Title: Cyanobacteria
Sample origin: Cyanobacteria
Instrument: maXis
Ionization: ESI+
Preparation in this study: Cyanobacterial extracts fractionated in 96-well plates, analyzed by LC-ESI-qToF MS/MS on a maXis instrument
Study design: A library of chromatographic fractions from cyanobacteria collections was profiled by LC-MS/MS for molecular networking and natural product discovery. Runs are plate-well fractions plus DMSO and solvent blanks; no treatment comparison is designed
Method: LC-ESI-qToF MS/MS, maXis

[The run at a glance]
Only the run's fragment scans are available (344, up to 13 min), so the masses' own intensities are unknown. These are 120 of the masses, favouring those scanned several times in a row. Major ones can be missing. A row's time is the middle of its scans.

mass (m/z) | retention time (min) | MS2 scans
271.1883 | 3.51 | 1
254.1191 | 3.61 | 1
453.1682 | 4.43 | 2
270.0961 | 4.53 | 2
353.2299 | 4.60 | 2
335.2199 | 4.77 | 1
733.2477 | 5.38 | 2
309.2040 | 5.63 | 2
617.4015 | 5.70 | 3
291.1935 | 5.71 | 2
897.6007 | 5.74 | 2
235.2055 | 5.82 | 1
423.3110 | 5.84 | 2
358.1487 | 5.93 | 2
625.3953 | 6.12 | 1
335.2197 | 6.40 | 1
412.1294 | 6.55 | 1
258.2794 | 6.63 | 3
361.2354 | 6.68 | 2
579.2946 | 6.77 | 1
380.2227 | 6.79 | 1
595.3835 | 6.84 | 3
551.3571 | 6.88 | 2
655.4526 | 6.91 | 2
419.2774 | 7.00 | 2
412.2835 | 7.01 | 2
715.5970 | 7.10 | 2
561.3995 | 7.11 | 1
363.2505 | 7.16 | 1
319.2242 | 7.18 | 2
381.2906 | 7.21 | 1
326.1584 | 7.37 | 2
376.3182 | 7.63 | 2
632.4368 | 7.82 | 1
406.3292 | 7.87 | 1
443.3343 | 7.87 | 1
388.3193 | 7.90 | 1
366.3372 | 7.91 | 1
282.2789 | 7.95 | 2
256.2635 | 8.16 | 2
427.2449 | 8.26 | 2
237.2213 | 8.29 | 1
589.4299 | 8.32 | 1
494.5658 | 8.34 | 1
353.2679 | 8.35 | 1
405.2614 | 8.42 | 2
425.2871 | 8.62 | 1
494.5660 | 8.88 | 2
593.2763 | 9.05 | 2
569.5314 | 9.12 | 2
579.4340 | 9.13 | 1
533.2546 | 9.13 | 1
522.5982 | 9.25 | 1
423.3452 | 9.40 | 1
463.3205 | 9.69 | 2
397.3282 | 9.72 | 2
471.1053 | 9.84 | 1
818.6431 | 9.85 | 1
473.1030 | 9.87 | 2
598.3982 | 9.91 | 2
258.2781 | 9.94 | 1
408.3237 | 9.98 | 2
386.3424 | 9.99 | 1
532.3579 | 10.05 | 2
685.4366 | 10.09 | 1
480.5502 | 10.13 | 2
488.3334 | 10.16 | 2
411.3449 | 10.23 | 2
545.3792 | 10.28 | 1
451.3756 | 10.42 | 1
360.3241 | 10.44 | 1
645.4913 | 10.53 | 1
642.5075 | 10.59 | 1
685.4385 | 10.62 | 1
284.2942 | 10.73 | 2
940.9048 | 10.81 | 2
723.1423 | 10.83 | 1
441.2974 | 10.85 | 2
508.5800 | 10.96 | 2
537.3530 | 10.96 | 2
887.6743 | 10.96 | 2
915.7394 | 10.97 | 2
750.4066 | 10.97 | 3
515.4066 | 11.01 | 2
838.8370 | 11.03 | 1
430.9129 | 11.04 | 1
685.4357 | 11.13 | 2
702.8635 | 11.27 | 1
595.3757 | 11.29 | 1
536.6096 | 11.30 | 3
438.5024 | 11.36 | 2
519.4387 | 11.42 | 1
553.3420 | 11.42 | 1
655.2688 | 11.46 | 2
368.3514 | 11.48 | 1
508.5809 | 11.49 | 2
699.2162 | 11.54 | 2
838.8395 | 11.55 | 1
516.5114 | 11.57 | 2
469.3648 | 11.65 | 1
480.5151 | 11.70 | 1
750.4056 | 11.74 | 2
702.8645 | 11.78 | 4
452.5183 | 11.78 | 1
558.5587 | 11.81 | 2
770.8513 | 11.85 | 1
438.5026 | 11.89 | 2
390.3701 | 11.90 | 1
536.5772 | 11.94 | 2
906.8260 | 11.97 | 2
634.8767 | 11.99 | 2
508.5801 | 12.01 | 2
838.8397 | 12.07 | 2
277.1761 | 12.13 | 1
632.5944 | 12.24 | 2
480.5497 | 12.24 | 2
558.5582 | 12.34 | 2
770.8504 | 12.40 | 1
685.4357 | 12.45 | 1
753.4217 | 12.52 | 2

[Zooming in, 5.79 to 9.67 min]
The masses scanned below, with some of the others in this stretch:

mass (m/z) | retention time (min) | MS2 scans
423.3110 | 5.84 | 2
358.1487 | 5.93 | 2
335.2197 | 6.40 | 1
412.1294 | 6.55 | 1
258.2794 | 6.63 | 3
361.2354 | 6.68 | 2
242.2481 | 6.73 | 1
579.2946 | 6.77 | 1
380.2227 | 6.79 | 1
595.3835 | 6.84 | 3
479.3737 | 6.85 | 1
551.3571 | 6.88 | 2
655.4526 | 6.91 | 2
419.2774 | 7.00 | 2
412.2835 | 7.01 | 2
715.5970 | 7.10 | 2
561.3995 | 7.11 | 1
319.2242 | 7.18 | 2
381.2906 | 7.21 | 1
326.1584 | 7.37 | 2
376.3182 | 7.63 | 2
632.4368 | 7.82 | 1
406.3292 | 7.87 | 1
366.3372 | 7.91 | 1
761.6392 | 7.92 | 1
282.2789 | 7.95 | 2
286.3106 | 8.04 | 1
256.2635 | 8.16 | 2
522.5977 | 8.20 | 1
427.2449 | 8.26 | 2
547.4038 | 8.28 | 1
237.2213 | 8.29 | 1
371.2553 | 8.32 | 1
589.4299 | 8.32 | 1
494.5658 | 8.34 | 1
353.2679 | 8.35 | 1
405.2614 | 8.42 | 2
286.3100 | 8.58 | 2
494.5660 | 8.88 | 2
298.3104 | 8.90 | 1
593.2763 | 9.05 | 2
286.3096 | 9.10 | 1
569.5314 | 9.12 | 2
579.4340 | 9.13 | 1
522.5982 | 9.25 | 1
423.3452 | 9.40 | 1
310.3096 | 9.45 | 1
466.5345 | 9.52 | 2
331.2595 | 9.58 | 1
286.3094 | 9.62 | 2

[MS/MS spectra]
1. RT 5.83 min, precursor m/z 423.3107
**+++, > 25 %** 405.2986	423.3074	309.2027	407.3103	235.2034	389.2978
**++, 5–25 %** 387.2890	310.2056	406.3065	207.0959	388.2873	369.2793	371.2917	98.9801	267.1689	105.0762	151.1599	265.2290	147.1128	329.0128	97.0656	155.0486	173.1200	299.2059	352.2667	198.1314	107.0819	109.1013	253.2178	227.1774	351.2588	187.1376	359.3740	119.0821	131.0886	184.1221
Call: Mass differences fit H2O to 405.2986, 2 H2O to 387.2890, 3 H2O to 369.2793. Peaks explained: 405.2986 C25H41O4+, 309.2027 C18H29O4+, 235.2034 C16H27O+. Tentative composition C25H43O5+. (p = 0.57)

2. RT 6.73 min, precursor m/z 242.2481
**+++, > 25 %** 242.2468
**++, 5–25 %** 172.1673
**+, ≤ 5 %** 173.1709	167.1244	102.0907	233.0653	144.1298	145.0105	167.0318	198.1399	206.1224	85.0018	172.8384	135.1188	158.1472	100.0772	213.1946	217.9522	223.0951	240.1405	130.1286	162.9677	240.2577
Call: Tentative composition C15H32NO+.

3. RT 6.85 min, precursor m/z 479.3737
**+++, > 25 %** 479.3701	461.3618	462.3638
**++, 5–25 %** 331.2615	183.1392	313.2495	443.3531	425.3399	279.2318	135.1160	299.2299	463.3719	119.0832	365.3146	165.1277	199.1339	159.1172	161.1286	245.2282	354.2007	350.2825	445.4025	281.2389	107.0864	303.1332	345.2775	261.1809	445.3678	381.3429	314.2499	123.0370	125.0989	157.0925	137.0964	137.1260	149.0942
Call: Mass differences fit H2O to 461.3618, 2 H2O to 443.3531, 3 H2O to 425.3399. Tentative composition C29H51O5+. (p = 0.80)

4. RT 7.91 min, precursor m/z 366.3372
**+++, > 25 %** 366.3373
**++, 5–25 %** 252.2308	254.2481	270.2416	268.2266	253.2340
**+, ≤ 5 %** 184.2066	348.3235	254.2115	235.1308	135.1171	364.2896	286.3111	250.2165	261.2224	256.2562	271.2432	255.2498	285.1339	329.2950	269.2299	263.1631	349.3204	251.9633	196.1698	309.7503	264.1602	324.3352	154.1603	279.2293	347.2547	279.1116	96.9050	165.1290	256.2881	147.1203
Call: Mass differences fit H2O to 348.3235. Assigned ions: 270.2416 C16H32NO2+, 268.2266 C16H30NO2+, 254.2481 C16H32NO+, 252.2308 C16H30NO+. Tentative composition C23H44NO2+. (p = 0.59)

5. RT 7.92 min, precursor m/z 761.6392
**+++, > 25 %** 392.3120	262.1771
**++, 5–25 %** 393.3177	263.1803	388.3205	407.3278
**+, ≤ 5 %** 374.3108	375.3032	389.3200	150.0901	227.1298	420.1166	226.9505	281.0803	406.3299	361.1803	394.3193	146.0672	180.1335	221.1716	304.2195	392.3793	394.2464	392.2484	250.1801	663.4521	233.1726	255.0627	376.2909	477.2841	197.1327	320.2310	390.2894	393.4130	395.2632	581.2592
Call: Tentative composition C44H86N2NaO6+. A better scan would help confirm this. (p = 0.70)

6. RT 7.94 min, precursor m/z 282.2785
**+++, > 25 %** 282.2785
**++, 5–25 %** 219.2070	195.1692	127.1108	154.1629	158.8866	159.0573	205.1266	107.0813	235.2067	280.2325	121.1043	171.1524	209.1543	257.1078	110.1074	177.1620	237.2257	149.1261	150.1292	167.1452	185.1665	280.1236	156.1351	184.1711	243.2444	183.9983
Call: Tentative composition C18H36NO+.

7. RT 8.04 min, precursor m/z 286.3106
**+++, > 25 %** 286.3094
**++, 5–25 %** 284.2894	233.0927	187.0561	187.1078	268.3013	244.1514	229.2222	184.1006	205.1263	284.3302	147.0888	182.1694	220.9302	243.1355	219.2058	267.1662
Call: Mass differences fit H2O to 268.3013. Tentative composition C18H40NO+. A better scan would help confirm this.

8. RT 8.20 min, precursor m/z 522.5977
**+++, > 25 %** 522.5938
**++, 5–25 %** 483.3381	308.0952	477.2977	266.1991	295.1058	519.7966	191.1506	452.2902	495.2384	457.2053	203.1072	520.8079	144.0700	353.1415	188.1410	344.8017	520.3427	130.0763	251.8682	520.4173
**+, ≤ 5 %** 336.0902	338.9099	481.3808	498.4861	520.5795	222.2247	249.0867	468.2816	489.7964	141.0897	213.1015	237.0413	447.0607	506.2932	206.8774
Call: Tentative composition C36H76N+. A better scan would help confirm this.

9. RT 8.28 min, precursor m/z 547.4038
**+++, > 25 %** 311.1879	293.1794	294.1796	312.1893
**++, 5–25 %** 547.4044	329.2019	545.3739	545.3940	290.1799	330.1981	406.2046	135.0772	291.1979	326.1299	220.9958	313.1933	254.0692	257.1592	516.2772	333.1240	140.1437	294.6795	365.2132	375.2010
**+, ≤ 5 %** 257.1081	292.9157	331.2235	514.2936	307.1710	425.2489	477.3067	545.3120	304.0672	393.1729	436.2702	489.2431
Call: Tentative composition C33H55O6+. A better scan would help confirm this. Much of the strong signal is not assigned to this ion.

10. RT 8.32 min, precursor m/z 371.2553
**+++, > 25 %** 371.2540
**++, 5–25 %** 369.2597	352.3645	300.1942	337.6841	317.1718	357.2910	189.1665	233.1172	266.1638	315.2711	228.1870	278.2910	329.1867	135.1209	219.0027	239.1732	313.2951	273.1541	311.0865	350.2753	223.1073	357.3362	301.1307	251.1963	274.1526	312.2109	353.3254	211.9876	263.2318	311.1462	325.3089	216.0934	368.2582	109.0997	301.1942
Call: Tentative composition C22H36NaO3+. Another ion of the same compound would help confirm this.

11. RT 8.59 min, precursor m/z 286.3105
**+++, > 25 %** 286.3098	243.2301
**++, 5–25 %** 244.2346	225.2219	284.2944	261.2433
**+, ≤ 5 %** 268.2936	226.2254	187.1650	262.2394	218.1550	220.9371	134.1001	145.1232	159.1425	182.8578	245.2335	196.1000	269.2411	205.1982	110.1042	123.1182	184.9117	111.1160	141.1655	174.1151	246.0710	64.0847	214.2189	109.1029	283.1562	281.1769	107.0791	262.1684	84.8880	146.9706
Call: Tentative composition C18H40NO+. A better scan would help confirm this.

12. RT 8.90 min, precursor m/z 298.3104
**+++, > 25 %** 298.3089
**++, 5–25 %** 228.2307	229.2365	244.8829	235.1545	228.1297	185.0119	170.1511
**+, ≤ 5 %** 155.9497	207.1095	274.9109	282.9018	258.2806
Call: Tentative composition C19H40NO+.

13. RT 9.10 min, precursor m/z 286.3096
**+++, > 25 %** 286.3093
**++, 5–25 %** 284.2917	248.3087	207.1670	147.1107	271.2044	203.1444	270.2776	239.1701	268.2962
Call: Mass differences fit H2O to 268.2962. Composition C18H40NO+; not identified further. A better scan would help confirm this.

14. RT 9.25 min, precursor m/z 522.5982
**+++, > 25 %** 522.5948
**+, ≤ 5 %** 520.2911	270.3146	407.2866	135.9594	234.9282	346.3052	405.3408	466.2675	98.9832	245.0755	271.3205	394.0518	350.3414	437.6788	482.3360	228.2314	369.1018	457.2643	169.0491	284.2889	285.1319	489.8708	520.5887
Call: Tentative composition C36H76N+. A better scan would help confirm this.

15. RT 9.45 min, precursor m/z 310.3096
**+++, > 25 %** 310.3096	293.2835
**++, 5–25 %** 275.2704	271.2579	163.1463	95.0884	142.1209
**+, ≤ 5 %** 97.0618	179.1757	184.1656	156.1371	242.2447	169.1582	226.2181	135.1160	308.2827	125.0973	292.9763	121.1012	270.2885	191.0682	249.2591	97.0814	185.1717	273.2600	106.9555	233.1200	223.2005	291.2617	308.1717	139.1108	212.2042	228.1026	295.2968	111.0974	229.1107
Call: Mass differences fit NH3 to 293.2835, H2O + NH3 to 275.2704, C5H8 to 242.2447. Tentative composition C20H40NO+. (p = 0.57)

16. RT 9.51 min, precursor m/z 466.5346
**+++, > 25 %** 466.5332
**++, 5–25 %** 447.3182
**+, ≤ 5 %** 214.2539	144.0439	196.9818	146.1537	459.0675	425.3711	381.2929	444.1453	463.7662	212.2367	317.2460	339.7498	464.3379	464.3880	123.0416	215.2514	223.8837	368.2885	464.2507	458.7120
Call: Tentative composition C32H68N+. A better scan would help confirm this.

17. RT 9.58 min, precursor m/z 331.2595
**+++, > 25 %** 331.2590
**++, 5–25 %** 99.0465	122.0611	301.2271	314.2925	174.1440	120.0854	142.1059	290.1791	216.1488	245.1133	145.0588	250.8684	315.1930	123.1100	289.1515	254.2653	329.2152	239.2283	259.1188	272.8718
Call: Tentative composition C20H36NaO2+. Another ion of the same compound would help confirm this.

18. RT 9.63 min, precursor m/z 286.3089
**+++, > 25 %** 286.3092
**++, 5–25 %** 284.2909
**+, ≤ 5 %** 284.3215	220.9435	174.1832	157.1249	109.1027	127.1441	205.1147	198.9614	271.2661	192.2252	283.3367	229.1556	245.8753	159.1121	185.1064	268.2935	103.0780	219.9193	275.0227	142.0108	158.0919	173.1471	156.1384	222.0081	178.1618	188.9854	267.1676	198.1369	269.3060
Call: Composition C18H40NO+; not identified further. A better scan would help confirm this.

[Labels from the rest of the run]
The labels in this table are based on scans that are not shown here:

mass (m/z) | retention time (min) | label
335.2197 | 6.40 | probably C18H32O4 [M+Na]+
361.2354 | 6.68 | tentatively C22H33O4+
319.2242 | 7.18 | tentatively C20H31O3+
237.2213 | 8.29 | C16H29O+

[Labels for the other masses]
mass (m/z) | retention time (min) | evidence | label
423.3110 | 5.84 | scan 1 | tentatively C25H43O5+
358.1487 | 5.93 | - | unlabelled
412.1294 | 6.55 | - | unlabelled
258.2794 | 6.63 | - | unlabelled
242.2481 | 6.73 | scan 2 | tentatively C15H32NO+
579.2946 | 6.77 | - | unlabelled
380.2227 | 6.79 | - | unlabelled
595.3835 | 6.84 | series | probably an ethoxylated polymer, in a series with steps of C2H4O
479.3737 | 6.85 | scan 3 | tentatively C29H51O5+
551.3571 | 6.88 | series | probably an ethoxylated polymer, in a series with steps of C2H4O
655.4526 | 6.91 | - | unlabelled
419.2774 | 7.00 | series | probably an ethoxylated polymer, in a series with steps of C2H4O
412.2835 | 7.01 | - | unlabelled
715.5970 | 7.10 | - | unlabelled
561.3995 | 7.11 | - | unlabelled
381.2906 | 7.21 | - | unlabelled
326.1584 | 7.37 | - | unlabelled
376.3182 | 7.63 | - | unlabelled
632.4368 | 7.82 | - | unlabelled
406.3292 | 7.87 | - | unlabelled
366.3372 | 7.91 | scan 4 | tentatively C23H44NO2+
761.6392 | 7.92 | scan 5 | tentatively C44H86N2NaO6+
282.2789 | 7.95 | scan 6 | tentatively C18H36NO+
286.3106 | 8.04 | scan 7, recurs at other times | tentatively C18H40NO+ (perhaps background, or a peak's tail)
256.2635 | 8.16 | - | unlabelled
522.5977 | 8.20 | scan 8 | tentatively C36H76N+
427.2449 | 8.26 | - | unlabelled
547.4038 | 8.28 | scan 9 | tentatively C33H55O6+ (the spectrum may be mixed)
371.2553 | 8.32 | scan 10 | tentatively C22H36NaO3+
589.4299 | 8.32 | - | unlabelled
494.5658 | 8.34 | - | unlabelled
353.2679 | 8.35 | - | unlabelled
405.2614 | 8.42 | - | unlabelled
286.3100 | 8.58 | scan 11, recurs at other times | tentatively C18H40NO+ (perhaps background, or a peak's tail)
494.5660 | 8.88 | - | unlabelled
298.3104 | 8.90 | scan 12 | tentatively C19H40NO+
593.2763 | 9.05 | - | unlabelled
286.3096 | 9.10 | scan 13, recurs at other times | probably C18H40NO+ (perhaps background, or a peak's tail)
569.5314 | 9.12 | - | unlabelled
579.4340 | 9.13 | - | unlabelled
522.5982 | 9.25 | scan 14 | tentatively C36H76N+
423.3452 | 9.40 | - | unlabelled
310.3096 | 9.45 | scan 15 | tentatively C20H40NO+
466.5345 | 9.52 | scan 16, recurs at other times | tentatively C32H68N+ (perhaps background, or a peak's tail)
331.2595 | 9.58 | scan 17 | tentatively C20H36NaO2+
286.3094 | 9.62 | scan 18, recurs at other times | probably C18H40NO+ (perhaps background, or a peak's tail)